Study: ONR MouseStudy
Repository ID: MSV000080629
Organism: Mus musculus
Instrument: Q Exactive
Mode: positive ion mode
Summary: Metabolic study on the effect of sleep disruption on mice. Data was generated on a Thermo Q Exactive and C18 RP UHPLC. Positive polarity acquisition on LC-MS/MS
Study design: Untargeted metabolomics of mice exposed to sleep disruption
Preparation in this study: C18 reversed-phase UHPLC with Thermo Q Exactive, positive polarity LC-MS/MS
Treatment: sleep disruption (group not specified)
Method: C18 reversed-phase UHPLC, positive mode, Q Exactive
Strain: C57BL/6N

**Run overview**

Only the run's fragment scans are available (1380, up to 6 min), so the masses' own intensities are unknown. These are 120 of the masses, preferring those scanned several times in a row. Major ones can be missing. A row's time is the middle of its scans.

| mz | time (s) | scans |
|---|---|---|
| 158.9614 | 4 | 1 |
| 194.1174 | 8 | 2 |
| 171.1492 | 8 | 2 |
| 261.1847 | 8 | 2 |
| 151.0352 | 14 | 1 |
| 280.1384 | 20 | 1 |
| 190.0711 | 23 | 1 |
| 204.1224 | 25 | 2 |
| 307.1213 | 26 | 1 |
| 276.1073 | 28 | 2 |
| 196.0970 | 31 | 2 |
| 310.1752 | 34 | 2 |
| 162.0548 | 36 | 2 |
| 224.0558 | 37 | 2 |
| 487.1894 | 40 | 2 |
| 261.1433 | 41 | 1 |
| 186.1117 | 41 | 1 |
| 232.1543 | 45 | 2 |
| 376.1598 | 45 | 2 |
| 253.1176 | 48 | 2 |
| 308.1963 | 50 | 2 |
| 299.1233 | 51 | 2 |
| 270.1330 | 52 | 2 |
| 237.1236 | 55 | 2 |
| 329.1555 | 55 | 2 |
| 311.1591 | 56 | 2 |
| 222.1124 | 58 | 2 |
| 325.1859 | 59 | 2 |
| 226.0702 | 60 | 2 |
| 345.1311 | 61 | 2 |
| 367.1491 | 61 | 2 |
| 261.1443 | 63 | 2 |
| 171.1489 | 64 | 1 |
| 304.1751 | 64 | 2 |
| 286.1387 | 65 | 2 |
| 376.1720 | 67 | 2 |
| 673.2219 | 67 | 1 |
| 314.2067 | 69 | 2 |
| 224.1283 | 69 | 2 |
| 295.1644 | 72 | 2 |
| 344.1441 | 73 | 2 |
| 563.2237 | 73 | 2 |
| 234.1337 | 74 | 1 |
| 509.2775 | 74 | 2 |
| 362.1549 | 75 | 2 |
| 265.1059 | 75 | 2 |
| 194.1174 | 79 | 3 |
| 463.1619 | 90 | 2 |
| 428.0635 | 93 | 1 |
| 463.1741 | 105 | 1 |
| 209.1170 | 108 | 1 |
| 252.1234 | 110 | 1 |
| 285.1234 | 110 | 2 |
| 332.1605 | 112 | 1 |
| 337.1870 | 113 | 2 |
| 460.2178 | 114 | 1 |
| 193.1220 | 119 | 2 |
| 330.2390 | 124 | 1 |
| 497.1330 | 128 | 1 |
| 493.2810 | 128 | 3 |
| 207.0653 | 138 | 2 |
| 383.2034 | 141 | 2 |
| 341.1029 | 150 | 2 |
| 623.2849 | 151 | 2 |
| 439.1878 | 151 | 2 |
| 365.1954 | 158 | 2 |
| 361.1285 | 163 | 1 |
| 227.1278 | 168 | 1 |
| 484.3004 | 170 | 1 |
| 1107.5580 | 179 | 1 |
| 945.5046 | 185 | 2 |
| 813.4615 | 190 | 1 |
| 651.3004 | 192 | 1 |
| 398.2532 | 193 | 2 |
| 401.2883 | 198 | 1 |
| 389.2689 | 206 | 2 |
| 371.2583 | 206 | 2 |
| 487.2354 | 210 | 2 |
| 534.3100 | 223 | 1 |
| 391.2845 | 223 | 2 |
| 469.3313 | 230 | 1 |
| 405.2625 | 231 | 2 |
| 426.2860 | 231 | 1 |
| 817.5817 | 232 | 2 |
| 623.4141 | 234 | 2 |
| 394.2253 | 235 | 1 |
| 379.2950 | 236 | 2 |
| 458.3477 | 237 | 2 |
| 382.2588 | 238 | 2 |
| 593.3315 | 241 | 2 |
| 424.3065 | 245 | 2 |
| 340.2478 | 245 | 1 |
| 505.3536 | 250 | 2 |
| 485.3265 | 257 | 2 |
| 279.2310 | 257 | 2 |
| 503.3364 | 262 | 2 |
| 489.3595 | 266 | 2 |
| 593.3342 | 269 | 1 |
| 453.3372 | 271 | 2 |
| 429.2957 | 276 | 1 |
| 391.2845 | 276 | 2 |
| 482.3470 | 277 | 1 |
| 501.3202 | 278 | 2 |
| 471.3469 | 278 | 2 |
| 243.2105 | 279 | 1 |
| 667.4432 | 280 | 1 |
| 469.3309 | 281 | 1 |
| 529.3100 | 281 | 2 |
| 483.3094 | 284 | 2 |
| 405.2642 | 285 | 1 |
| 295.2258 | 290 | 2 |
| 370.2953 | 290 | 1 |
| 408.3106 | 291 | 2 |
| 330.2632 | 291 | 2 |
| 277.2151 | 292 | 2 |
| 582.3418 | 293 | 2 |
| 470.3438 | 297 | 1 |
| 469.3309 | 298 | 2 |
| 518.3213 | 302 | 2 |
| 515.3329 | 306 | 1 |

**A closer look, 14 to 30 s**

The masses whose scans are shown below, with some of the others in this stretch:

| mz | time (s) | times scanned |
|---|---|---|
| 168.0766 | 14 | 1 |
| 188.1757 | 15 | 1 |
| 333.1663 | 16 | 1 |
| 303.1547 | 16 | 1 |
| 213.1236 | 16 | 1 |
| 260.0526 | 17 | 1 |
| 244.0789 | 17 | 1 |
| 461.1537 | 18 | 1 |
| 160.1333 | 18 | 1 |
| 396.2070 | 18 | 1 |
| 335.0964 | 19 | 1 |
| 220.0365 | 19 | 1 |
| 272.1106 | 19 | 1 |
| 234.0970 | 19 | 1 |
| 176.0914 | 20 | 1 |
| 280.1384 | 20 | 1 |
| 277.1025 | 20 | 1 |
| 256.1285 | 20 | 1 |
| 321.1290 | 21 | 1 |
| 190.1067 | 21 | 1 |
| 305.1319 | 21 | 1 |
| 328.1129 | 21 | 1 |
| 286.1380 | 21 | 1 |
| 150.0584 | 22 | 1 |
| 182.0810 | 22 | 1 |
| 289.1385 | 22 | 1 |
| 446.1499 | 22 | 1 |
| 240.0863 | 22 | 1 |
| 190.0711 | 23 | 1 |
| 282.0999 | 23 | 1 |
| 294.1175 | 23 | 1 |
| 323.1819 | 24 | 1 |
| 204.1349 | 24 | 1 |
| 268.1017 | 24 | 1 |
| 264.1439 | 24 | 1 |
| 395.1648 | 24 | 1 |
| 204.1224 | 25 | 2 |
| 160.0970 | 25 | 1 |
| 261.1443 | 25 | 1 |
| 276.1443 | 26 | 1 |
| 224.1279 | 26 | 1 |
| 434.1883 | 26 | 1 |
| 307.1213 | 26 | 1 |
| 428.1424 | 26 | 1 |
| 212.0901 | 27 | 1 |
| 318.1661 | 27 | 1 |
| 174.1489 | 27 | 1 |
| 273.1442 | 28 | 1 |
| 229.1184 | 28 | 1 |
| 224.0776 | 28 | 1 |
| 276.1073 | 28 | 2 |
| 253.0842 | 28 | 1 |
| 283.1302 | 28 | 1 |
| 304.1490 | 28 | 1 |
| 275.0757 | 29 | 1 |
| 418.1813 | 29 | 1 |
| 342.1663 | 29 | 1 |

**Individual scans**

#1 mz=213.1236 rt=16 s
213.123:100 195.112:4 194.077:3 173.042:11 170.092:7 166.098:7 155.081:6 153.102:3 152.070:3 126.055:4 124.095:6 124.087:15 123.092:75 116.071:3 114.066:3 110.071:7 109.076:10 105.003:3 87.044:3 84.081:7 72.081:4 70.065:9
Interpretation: Ion formula C10H17N2O3+; adduct and structure open.
Fragment ions:
213.123 precursor
195.112 C10H15N2O2+ (loss of H2O)
155.081 C7H11N2O2+ (loss of C3H6O)
153.102 C8H13N2O+ (loss of C2H4O2)
126.055 C6H8NO2+ (loss of C4H9NO)
123.092 C7H11N2+ (loss of C3H6O3)
109.076 C6H9N2+ (loss of C4H8O3)
87.044 C4H7O2+ (loss of C6H10N2O)
84.081 C5H10N+ (loss of C5H7NO3)
72.081 C4H10N+ (loss of C6H7NO3)
70.065 C4H8N+ (loss of C6H9NO3)
Possible structures for C10H16N2O3 [M+H]+ (probability):
Pro-Pro, O=C(O)C1CCCN1C(=O)C1CCCN1 (0.24)
none of these (0.76)

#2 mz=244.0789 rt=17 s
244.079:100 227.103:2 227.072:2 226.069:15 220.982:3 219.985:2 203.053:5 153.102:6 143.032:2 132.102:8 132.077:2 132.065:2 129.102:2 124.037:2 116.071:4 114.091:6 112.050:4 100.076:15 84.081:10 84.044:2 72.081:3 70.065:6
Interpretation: Ion C8H15NNaO6+, likely [M+Na]+ of C8H15NO6; structure open. Class: Organooxygen compounds.
Fragment ions:
244.079 precursor
226.069 C8H13NNaO5+ (loss of H2O)
203.053 C6H12NaO6+ (loss of C2H3N)
143.032 C4H8NaO4+ (loss of C4H7NO2)
132.102 C6H14NO2+ (loss of C2HNaO4)
132.065 C5H10NO3+ (loss of C3H5NaO3)
124.037 C4H7NNaO2+ (loss of C4H8O4)
116.071 C5H10NO2+ (loss of C3H5NaO4)
114.091 C6H12NO+ (loss of C2H3NaO5)
100.076 C5H10NO+ (loss of C3H5NaO5)
84.081 C5H10N+ (loss of C3H5NaO6)
84.044 C4H6NO+ (loss of C4H9NaO5)
72.081 C4H10N+ (loss of C4H5NaO6)
70.065 C4H8N+ (loss of C4H7NaO6)
Possible structures for C8H15NO6 [M+Na]+ (probability):
N-acetylglucosamine, CC(=O)NC1C(O)OC(CO)C(O)C1O (0.18)
N-Acetyl-D-Mannosamine, CC(=O)NC(C=O)C(O)C(O)C(O)CO (0.10)
none of these (0.72)

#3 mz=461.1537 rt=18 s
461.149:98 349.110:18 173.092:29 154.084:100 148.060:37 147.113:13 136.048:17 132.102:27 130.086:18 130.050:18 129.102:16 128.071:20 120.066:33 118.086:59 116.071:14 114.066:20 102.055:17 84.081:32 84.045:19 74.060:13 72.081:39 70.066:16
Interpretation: Low-mass fragments fit 147.113 C6H15N2O2+, 132.102 C6H14NO2+, 130.086 C6H12NO2+, 130.050 C5H8NO3+, 120.066 C4H10NO3+, 118.086 C5H12NO2+, 116.071 C5H10NO2+, 102.055 C4H8NO2+, 84.081 C5H10N+, 84.045 C4H6NO+, 74.060 C3H8NO+, 72.081 C4H10N+, 70.066 C4H8N+. Possible markers: 84.081 (lysine or pipecolate immonium), 84.045 (glutamate or glutamine fragment), 70.066 (proline immonium). Formula candidates: C16H26N6O8P+ 0.17. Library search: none.

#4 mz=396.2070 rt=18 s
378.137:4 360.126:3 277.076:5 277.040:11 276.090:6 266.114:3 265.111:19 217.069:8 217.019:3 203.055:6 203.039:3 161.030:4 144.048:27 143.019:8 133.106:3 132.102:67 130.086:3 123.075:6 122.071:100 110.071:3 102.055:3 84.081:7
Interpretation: Low-mass fragments fit 122.071 C6H8N3+, 84.081 C5H10N+. No confident formula. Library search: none.

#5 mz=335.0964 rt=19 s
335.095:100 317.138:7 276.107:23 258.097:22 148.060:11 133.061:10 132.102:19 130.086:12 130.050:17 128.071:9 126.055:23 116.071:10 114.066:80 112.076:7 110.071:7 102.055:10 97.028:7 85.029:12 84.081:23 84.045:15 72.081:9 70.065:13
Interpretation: Low-mass fragments fit 132.102 C6H14NO2+, 130.086 C6H12NO2+, 130.050 C5H8NO3+, 126.055 C6H8NO2+, 116.071 C5H10NO2+, 112.076 C6H10NO+, 102.055 C4H8NO2+, 85.029 C4H5O2+, 84.081 C5H10N+, 84.045 C4H6NO+, 72.081 C4H10N+, 70.065 C4H8N+. Possible markers: 84.081 (lysine or pipecolate immonium), 84.045 (glutamate or glutamine fragment), 70.065 (proline immonium). No confident formula. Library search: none.

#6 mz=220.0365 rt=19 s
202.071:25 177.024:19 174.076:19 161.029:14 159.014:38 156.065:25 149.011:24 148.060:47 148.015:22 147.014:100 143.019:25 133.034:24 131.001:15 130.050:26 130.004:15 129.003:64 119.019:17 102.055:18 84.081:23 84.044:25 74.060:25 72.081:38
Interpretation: Tentative composition C9H11KNO3+. The call may need more than this one scan. Much of the strong signal is not assigned to this ion.

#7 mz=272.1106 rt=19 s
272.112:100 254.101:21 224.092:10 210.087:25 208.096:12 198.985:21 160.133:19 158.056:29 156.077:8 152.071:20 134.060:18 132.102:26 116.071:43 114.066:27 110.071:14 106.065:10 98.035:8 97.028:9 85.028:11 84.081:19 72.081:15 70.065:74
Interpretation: Ion formula C10H19NNaO6+; adduct and structure open. This ion alone may not settle the call.
Fragment ions:
272.112 precursor
160.133 C8H18NO2+ (loss of C2HNaO4)
152.071 C8H10NO2+
134.060 C8H8NO+
132.102 C6H14NO2+ (loss of C4H5NaO4)
116.071 C5H10NO2+ (loss of C5H9NaO4)
106.065 C7H8N+
97.028 C5H5O2+
85.028 C4H5O2+ (loss of C6H14NNaO4)
84.081 C5H10N+ (loss of C5H9NaO6)
72.081 C4H10N+
70.065 C4H8N+

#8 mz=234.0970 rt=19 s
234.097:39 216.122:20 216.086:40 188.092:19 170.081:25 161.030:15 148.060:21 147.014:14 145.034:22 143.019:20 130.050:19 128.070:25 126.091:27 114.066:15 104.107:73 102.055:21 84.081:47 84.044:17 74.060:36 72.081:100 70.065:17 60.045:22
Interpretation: Ion C9H16NO6+, likely [M+H]+ of C9H15NO6; structure open.
Fragment ions:
234.097 precursor
216.086 C9H14NO5+ (loss of H2O)
188.092 C8H14NO4+ (loss of CH2O2)
170.081 C8H12NO3+ (loss of CH2O2 + H2O)
148.060 C5H10NO4+ (loss of C4H6O2)
130.050 C5H8NO3+ (loss of C4H8O3)
128.070 C6H10NO2+ (loss of C3H6O4)
126.091 C7H12NO+ (loss of C2H4O5)
104.107 C5H14NO+ (loss of C4H2O5)
102.055 C4H8NO2+ (loss of C5H8O4)
84.081 C5H10N+ (loss of C4H6O6)
84.044 C4H6NO+ (loss of C5H10O5)
74.060 C3H8NO+ (loss of C6H8O5)
72.081 C4H10N+ (loss of C5H6O6)
70.065 C4H8N+ (loss of C5H8O6)
60.045 C2H6NO+ (loss of C7H10O5)

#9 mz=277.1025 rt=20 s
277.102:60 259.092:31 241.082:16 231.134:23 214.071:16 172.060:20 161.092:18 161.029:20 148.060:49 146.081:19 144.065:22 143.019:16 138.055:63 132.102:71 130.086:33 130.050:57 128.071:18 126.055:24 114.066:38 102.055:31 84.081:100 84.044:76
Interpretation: Tentatively .gamma.-Glutamyl-L-glutamic Acid, NC(CCC(=O)NC(CCC(=O)O)C(=O)O)C(=O)O or a related isomer (C10H16N2O7, [M+H]+). Class: Carboxylic acids and derivatives.
Fragment ions:
277.102 precursor
259.092 C10H15N2O6+ (loss of H2O)
241.082 C10H13N2O5+ (loss of 2 H2O)
214.071 C9H12NO5+ (loss of CH5NO2)
172.060 C7H10NO4+ (loss of C3H7NO3)
161.092 C6H13N2O3+ (loss of C4H4O4)
148.060 C5H10NO4+ (loss of C5H7NO3)
146.081 C6H12NO3+ (loss of C4H5NO4)
144.065 C6H10NO3+ (loss of C4H7NO4)
138.055 C7H8NO2+ (loss of C3H9NO5)
132.102 C6H14NO2+ (loss of C4H3NO5)
130.086 C6H12NO2+ (loss of C4H5NO5)
130.050 C5H8NO3+ (loss of C5H9NO4)
128.071 C6H10NO2+ (loss of C4H7NO5)
126.055 C6H8NO2+ (loss of C4H9NO5)
102.055 C4H8NO2+ (loss of C6H9NO5)
84.081 C5H10N+ (loss of C5H7NO7)
84.044 C4H6NO+ (loss of C6H11NO6)
Possible structures for C10H16N2O7 [M+H]+ (probability):
.gamma.-Glutamyl-L-glutamic Acid, NC(CCC(=O)NC(CCC(=O)O)C(=O)O)C(=O)O (0.34)
Glu-glu, NC(CCC(=O)O)C(=O)NC(CCC(=O)O)C(=O)O (0.06)
2-[(4-amino-1-carboxy-4-oxobutyl)amino]pentanedioic acid, NC(=O)CCC(NC(CCC(=O)O)C(=O)O)C(=O)O (0.04)
none of these (0.56)

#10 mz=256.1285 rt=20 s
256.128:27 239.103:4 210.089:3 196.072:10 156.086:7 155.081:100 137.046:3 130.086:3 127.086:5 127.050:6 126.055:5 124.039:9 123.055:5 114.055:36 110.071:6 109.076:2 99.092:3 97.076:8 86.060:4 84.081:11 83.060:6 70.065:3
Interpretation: Ion formula C11H18N3O4+; adduct and structure open. Class: Carboxylic acids and derivatives.
Fragment ions:
256.128 precursor
196.072 C8H10N3O3+ (loss of C3H8O)
155.081 C7H11N2O2+ (loss of C4H7NO2)
127.086 C6H11N2O+ (loss of C5H7NO3)
127.050 C5H7N2O2+ (loss of C6H11NO2)
126.055 C6H8NO2+ (loss of C5H10N2O2)
124.039 C6H6NO2+ (loss of C5H12N2O2)
123.055 C6H7N2O+ (loss of C5H11NO3)
114.055 C5H8NO2+ (loss of C6H10N2O2)
110.071 C5H8N3+ (loss of C6H10O4)
97.076 C5H9N2+ (loss of C6H9NO4)
86.060 C4H8NO+ (loss of C7H10N2O3)
84.081 C5H10N+ (loss of C6H8N2O4)
83.060 C4H7N2+ (loss of C7H11NO4)

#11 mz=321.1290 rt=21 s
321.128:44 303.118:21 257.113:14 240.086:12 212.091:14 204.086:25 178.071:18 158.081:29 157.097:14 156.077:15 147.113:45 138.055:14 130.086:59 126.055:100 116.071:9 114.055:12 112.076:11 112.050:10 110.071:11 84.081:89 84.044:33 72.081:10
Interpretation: Ion C12H21N2O8+, likely [M+H]+ of C12H20N2O8; structure open.
Fragment ions:
321.128 precursor
303.118 C12H19N2O7+ (loss of H2O)
257.113 C11H17N2O5+ (loss of CH2O2 + H2O)
240.086 C11H14NO5+
212.091 C10H14NO4+ (loss of C2H7NO4)
204.086 C8H14NO5+ (loss of C4H7NO3)
178.071 C6H12NO5+ (loss of C6H9NO3)
158.081 C7H12NO3+ (loss of C5H9NO5)
157.097 C7H13N2O2+ (loss of C5H8O6)
147.113 C6H15N2O2+ (loss of C6H6O6)
138.055 C7H8NO2+ (loss of C5H13NO6)
130.086 C6H12NO2+ (loss of C6H9NO6)
126.055 C6H8NO2+ (loss of C6H13NO6)
116.071 C5H10NO2+
114.055 C5H8NO2+
112.076 C6H10NO+
84.081 C5H10N+
84.044 C4H6NO+
72.081 C4H10N+

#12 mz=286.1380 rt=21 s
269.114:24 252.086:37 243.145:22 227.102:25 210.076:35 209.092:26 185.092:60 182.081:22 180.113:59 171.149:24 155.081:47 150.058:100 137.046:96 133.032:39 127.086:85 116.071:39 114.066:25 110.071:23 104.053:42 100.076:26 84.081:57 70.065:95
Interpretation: Ion formula C12H20N3O5+; adduct and structure open. Class: Carboxylic acids and derivatives. A better scan would help confirm this.
Fragment ions:
269.114 C12H17N2O5+ (loss of NH3)
227.102 C10H15N2O4+ (loss of C2H5NO)
210.076 C10H12NO4+ (loss of C2H8N2O)
209.092 C10H13N2O3+ (loss of C2H7NO2)
185.092 C8H13N2O3+ (loss of C4H7NO2)
182.081 C9H12NO3+ (loss of C3H8N2O2)
180.113 C9H14N3O+ (loss of C3H6O4)
171.149 C9H19N2O+ (loss of C3HNO4)
155.081 C7H11N2O2+ (loss of C5H9NO3)
127.086 C6H11N2O+ (loss of C6H9NO4)
116.071 C5H10NO2+ (loss of C7H10N2O3)
114.066 C4H8N3O+ (loss of C8H12O4)
110.071 C5H8N3+ (loss of C7H12O5)
100.076 C5H10NO+ (loss of C7H10N2O4)
84.081 C5H10N+
70.065 C4H8N+

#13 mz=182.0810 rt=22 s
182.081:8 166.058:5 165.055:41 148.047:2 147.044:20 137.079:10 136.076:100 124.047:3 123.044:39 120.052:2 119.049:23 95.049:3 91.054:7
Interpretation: [M+H]+ of Tyrosine (C9H11NO3); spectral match. NC(Cc1ccc(O)cc1)C(=O)O. (Carboxylic acids and derivatives).
Fragment ions:
182.081 precursor
165.055 C9H9O3+ (loss of NH3)
147.044 C9H7O2+ (loss of H2O + NH3)
136.076 C8H10NO+ (loss of CH2O2)
123.044 C7H7O2+ (loss of C2H5NO)
119.049 C8H7O+ (loss of CH5NO2)
95.049 C6H7O+ (loss of C3H5NO2)
91.054 C7H7+ (loss of C2H5NO3)

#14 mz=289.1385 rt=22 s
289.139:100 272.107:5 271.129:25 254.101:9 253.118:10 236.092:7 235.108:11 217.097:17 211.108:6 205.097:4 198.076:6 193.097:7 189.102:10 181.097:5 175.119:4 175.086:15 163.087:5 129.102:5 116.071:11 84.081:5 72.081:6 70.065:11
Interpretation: Ion C12H21N2O6+, likely [M+H]+ of C12H20N2O6; structure open. Class: Diazines.
Fragment ions:
289.139 precursor
271.129 C12H19N2O5+ (loss of H2O)
254.101 C12H16NO5+ (loss of H2O + NH3)
253.118 C12H17N2O4+ (loss of 2 H2O)
236.092 C12H14NO4+ (loss of 2 H2O + NH3)
235.108 C12H15N2O3+ (loss of 3 H2O)
217.097 C12H13N2O2+
211.108 C10H15N2O3+ (loss of C2H6O3)
205.097 C11H13N2O2+
198.076 C9H12NO4+ (loss of C3H9NO2)
193.097 C10H13N2O2+
189.102 C11H13N2O+
181.097 C9H13N2O2+ (loss of C3H8O4)
175.086 C10H11N2O+
163.087 C9H11N2O+
129.102 C6H13N2O+ (loss of C6H8O5)
116.071 C5H10NO2+ (loss of C7H11NO4)
84.081 C5H10N+
72.081 C4H10N+
70.065 C4H8N+
Possible structures for C12H20N2O6 [M+H]+ (probability):
4-[6-(2,3,4-trihydroxybutyl)pyrazin-2-yl]butane-1,2,3-triol, OCC(O)C(O)Cc1cncc(CC(O)C(O)CO)n1 (0.09)
4-[5-(2,3,4-trihydroxybutyl)pyrazin-2-yl]butane-1,2,3-triol, OCC(O)C(O)Cc1cnc(CC(O)C(O)CO)cn1 (in silico) (0.08)
1-[5-(3,4-dihydroxybutyl)pyrazin-2-yl]butane-1,2,3,4-tetrol, OCC(O)CCc1cnc(C(O)C(O)C(O)CO)cn1 (0.04)
none of these (0.79)

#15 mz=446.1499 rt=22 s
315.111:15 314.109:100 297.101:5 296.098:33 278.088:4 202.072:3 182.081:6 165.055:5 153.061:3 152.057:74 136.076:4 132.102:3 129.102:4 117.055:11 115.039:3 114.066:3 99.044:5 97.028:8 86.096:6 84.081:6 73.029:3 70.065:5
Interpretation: Mass differences fit C5H8O4 to 314.109. Low-mass fragments fit 117.055 C5H9O3+, 97.028 C5H5O2+, 86.096 C5H12N+, 84.081 C5H10N+, 70.065 C4H8N+. No confident formula. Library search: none.

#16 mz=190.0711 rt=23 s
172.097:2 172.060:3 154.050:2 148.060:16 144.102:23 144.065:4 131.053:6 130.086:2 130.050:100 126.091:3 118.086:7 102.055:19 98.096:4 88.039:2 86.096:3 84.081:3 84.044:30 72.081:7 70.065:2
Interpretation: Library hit: N-acetyl-dl-glutamic acid; C7H11NO5; [M+H]+; CC(O)=NC(CCC(=O)O)C(=O)O. Compound class: Organic acids and derivatives > Carboxylic acids and derivatives.
Fragment ions:
172.060 C7H10NO4+ (loss of H2O)
154.050 C7H8NO3+ (loss of 2 H2O)
148.060 C5H10NO4+ (loss of C2H2O)
144.065 C6H10NO3+ (loss of CH2O2)
130.050 C5H8NO3+ (piece *CC(N=C(C)O)C(=O)O)
118.086 C5H12NO2+ (loss of C2O3)
102.055 C4H8NO2+ (loss of C3H4O3)
88.039 C3H6NO2+ (loss of C4H6O3)
84.081 C5H10N+ (loss of C2H2O5)
84.044 C4H6NO+ (loss of C3H6O4)
72.081 C4H10N+ (loss of C3H2O5)
70.065 C4H8N+ (loss of C3H4O5)

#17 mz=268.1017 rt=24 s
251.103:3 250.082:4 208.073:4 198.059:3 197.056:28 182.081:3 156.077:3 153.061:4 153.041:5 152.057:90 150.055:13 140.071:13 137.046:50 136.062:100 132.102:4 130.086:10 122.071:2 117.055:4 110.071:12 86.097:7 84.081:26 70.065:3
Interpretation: Ion C10H14N5O4+, likely [M+H]+ of C10H13N5O4; structure open. Class: Purine nucleosides.
Fragment ions:
197.056 C8H9N2O4+ (loss of C2H5N3)
153.041 C5H5N4O2+ (loss of C5H9NO2)
152.057 C5H6N5O+ (loss of C5H8O3)
150.055 C8H8NO2+ (loss of C2H6N4O2)
140.071 C7H10NO2+ (loss of C3H4N4O2)
137.046 C5H5N4O+ (loss of C5H9NO3)
136.062 C5H6N5+ (loss of C5H8O4)
130.086 C6H12NO2+ (loss of C4H2N4O2)
110.071 C5H8N3+ (loss of C5H6N2O4)
84.081 C5H10N+ (loss of C5H4N4O4)
Possible structures for C10H13N5O4 [M+H]+ (probability):
2'-Deoxyguanosine, N=c1nc(O)c2ncn(C3CC(O)C(CO)O3)c2[nH]1 (0.14)
none of these (0.86)

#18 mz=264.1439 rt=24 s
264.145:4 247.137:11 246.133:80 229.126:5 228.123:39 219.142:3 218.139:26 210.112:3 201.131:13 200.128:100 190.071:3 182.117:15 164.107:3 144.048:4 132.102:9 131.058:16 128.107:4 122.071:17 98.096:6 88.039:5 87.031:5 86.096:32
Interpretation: Level 3: related to the [M+H]+ ion of a known compound, CC(C)CC(NC(C=O)C(O)C(O)C(O)CO)C(=O)O, with -CH2O (-30.0106 Da). Likely C11H21NO6, observed as [M+H]+. The scaffold is a hypothesis.
Fragment ions:
264.145 precursor
246.133 C11H20NO5+ (loss of H2O)
228.123 C11H18NO4+ (loss of 2 H2O)
218.139 C10H20NO4+ (loss of CH2O2)
210.112 C11H16NO3+ (loss of 3 H2O)
200.128 C10H18NO3+ (loss of CH2O2 + H2O)
190.071 C7H12NO5+ (loss of C4H10O)
182.117 C10H16NO2+
164.107 C10H14NO+
132.102 C6H14NO2+ (loss of C5H8O4)
128.107 C7H14NO+ (loss of C4H8O5)
98.096 C6H12N+ (loss of C5H10O6)
88.039 C3H6NO2+ (loss of C8H16O4)
86.096 C5H12N+ (loss of C6H10O6)

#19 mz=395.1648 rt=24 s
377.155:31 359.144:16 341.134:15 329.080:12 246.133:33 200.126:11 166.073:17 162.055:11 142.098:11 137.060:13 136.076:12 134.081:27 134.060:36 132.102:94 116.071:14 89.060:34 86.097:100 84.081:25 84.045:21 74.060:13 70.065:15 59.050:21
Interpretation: Ion C15H27N2O10+, likely [M+H]+ of C15H26N2O10; structure open. A better scan would help confirm this.
Fragment ions:
377.155 C15H25N2O9+ (loss of H2O)
359.144 C15H23N2O8+ (loss of 2 H2O)
341.134 C15H21N2O7+ (loss of 3 H2O)
246.133 C11H20NO5+ (loss of C4H7NO5)
166.073 C8H10N2O2+•
162.055 C9H8NO2+
137.060 C8H9O2+
136.076 C8H10NO+
134.081 C5H12NO3+
134.060 C8H8NO+
132.102 C6H14NO2+
116.071 C5H10NO2+
89.060 C4H9O2+
86.097 C5H12N+
84.081 C5H10N+
84.045 C4H6NO+
74.060 C3H8NO+
70.065 C4H8N+
59.050 C3H7O+

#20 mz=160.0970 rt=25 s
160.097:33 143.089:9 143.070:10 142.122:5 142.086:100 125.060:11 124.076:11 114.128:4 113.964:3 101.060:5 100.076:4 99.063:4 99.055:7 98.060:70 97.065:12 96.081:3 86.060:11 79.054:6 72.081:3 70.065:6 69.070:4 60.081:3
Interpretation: Ion C7H14NO3+, likely [M+H]+ of C7H13NO3; structure open. Class: Pyrrolidines.
Fragment ions:
160.097 precursor
143.070 C7H11O3+ (loss of NH3)
142.086 C7H12NO2+ (loss of H2O)
125.060 C7H9O2+ (loss of H2O + NH3)
124.076 C7H10NO+ (loss of 2 H2O)
101.060 C5H9O2+ (loss of C2H5NO)
100.076 C5H10NO+ (loss of C2H4O2)
98.060 C5H8NO+ (loss of C2H6O2)
97.065 C6H9O+ (loss of CH5NO2)
86.060 C4H8NO+ (loss of C3H6O2)
79.054 C6H7+
70.065 C4H8N+ (loss of C3H6O3)
69.070 C5H9+ (loss of C2H5NO3)
Possible structures for C7H13NO3 [M+H]+ (probability):
1-(2,3-dihydroxypropyl)pyrrolidin-2-one, O=C1CCCN1CC(O)CO (in silico) (0.19)
none of these (0.81)

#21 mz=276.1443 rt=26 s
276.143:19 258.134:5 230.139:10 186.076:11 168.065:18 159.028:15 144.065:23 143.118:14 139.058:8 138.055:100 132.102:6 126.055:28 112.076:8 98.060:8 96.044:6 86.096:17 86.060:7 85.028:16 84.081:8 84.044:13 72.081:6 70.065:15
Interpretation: Ion formula C12H22NO6+; adduct and structure open.
Fragment ions:
276.143 precursor
258.134 C12H20NO5+ (loss of H2O)
230.139 C11H20NO4+ (loss of CH2O2)
186.076 C8H12NO4+ (loss of C4H10O2)
159.028 C6H7O5+ (loss of C6H15NO)
144.065 C6H10NO3+ (loss of C6H12O3)
138.055 C7H8NO2+
132.102 C6H14NO2+ (loss of C6H8O4)
126.055 C6H8NO2+ (loss of C6H14O4)
112.076 C6H10NO+ (loss of C6H12O5)
98.060 C5H8NO+ (loss of C7H14O5)
96.044 C5H6NO+ (loss of C7H16O5)
86.096 C5H12N+ (loss of C7H10O6)
86.060 C4H8NO+ (loss of C8H14O5)
85.028 C4H5O2+ (loss of C8H17NO4)
84.081 C5H10N+ (loss of C7H12O6)
84.044 C4H6NO+ (loss of C8H16O5)
72.081 C4H10N+
70.065 C4H8N+
Possible structures (probability):
CC(=O)NC1C(OC2CCC2)OC(CO)C(O)C1O as [M+H]+ (0.17)
CC(C)CC(NC(C=O)C(O)C(O)C(O)CO)C(=O)O as [M+H-H2O]+ (0.09)
none of these (0.74)

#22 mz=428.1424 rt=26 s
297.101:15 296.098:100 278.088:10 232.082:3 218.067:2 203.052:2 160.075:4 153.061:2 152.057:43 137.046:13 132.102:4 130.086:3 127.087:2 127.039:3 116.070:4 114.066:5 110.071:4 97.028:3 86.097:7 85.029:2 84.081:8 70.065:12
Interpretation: Ion C16H22N5O9+, likely [M+H]+ of C16H21N5O9; structure open. A better scan would help confirm this.
Fragment ions:
296.098 C11H14N5O5+ (loss of C5H8O4)
152.057 C5H6N5O+
137.046 C5H5N4O+
132.102 C6H14NO2+
116.070 C5H10NO2+
114.066 C4H8N3O+
86.097 C5H12N+
84.081 C5H10N+
70.065 C4H8N+

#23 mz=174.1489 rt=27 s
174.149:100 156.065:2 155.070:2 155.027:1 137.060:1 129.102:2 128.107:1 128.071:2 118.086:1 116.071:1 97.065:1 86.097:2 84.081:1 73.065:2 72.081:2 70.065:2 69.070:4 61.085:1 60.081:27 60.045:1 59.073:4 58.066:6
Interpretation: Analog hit: Valine betaine | CC(C)C(C(=O)[O-])[N+](C)(C)C | [M+H]+ | delta +14.0157 | +CH2. Ion C9H20NO2+, neutral C9H19NO2. Treat the relationship as a lead only.
Fragment ions:
174.149 precursor
86.097 C5H12N+ (loss of C4H8O2)
73.065 C4H9O+ (loss of C5H11NO)
72.081 C4H10N+ (loss of C5H10O2)
69.070 C5H9+ (loss of C4H11NO2)
60.081 C3H10N+ (loss of C6H10O2)
58.066 C3H8N+ (loss of C6H12O2)

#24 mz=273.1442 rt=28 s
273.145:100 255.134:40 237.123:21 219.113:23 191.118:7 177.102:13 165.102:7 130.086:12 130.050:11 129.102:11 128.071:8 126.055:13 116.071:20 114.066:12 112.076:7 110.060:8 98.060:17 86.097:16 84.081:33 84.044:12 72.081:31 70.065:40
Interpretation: Ion C12H21N2O5+, likely [M+H]+ of C12H20N2O5; structure open. Class: Carboxylic acids and derivatives.
Fragment ions:
273.145 precursor
255.134 C12H19N2O4+ (loss of H2O)
237.123 C12H17N2O3+ (loss of 2 H2O)
219.113 C12H15N2O2+ (loss of 3 H2O)
191.118 C11H15N2O+
177.102 C10H13N2O+
165.102 C9H13N2O+ (loss of C3H8O4)
130.086 C6H12NO2+ (loss of C6H9NO3)
130.050 C5H8NO3+ (loss of C7H13NO2)
129.102 C6H13N2O+ (loss of C6H8O4)
128.071 C6H10NO2+ (loss of C6H11NO3)
126.055 C6H8NO2+ (loss of C6H13NO3)
116.071 C5H10NO2+ (loss of C7H11NO3)
112.076 C6H10NO+ (loss of C6H11NO4)
110.060 C6H8NO+ (loss of C6H13NO4)
98.060 C5H8NO+ (loss of C7H13NO4)
86.097 C5H12N+ (loss of C7H9NO5)
84.081 C5H10N+ (loss of C7H11NO5)
84.044 C4H6NO+ (loss of C8H15NO4)
72.081 C4H10N+
70.065 C4H8N+
Possible structures for C12H20N2O5 [M+H]+ (probability):
NC(CCCCC(=O)O)C(=O)N1CCCC1C(=O)O (0.11)
none of these (0.89)

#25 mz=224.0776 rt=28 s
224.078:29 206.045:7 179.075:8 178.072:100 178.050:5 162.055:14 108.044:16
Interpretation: Ion C8H10N5O3+, likely [M+H]+ of C8H9N5O3; structure open.
Fragment ions:
224.078 precursor
178.072 C7H8N5O+ (loss of CH2O2)
108.044 C6H6NO+ (loss of C2H4N4O2)
Possible structures for C8H9N5O3 [M+H]+ (probability):
2-[(6-oxo-1,7-dihydropurin-2-yl)amino]propanoic acid, CC(Nc1nc2nc[nH]c2c(=O)[nH]1)C(=O)O (0.43)
N2-Carboxyethyl-guanine, O=C(O)CCNc1nc2nc[nH]c2c(=O)[nH]1 (0.24)
none of these (0.33)

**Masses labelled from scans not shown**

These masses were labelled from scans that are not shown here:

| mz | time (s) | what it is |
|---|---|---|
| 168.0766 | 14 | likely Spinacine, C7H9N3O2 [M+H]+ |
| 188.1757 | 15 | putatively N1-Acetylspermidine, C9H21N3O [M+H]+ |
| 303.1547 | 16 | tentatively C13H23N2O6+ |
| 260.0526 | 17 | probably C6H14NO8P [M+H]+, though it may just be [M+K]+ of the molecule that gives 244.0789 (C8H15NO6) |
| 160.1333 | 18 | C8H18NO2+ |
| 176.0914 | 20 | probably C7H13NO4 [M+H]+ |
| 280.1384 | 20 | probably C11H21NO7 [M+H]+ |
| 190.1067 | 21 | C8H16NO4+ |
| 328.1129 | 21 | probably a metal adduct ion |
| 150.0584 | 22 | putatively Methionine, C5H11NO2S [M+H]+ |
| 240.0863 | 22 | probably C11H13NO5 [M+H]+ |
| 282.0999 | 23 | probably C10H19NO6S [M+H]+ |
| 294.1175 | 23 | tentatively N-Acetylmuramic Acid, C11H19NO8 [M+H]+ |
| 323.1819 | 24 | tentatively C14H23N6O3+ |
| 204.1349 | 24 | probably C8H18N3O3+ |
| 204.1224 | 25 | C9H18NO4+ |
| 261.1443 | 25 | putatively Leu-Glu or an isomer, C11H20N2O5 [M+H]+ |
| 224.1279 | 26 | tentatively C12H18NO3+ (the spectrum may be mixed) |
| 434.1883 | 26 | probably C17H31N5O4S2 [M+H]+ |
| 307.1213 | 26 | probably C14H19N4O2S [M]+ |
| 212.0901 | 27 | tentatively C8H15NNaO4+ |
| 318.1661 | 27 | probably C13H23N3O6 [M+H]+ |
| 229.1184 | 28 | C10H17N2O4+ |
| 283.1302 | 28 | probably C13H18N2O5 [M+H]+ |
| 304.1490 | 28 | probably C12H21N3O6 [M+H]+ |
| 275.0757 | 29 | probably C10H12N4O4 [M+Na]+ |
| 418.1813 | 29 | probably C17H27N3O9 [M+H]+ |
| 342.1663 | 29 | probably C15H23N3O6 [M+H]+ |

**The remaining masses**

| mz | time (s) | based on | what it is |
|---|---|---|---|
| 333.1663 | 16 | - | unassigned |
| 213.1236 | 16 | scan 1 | C10H17N2O3+ |
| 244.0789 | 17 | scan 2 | probably C8H15NO6 [M+Na]+ |
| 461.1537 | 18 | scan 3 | unassigned |
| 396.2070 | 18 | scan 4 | unassigned |
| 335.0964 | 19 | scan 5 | unassigned |
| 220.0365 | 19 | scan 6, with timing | probably [M+K]+ of the molecule that gives 182.0810 (putatively Tyrosine) |
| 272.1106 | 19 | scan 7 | probably C10H19NNaO6+ |
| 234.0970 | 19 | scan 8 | probably C9H15NO6 [M+H]+ |
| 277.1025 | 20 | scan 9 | tentatively .gamma.-Glutamyl-L-glutamic Acid or an isomer, C10H16N2O7 [M+H]+ |
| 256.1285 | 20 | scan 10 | C11H18N3O4+ |
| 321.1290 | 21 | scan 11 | probably C12H20N2O8 [M+H]+ |
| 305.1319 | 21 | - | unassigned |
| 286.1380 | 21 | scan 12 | probably C12H20N3O5+ |
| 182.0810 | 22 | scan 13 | putatively Tyrosine, C9H11NO3 [M+H]+ |
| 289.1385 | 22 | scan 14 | probably C12H20N2O6 [M+H]+ |
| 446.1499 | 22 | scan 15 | unassigned |
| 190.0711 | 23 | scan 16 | putatively N-acetyl-dl-glutamic acid, C7H11NO5 [M+H]+ |
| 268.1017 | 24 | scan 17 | probably C10H13N5O4 [M+H]+ |
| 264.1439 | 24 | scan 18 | probably C11H21NO6 [M+H]+ |
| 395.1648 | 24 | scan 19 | probably C15H26N2O10 [M+H]+ |
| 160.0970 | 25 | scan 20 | probably C7H13NO3 [M+H]+ |
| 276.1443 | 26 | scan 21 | C12H22NO6+ |
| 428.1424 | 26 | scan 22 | probably C16H21N5O9 [M+H]+ |
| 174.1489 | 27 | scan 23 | probably C9H19NO2 [M+H]+ |
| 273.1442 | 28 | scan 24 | probably C12H20N2O5 [M+H]+ |
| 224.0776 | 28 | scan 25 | probably C8H9N5O3 [M+H]+ |
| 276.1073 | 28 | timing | probably [M+H-H2O]+ of the molecule that gives 294.1175 (tentatively N-Acetylmuramic Acid) |
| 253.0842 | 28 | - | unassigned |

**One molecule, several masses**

- At 22 s, 2 masses probably come from one molecule, putatively Tyrosine (C9H11NO3): 182.0810 [M+H]+ and 220.0365 [M+K]+.
- At 23 s, 2 masses probably come from one molecule, tentatively N-Acetylmuramic Acid (C11H19NO8): 294.1175 [M+H]+ and 276.1073 [M+H-H2O]+.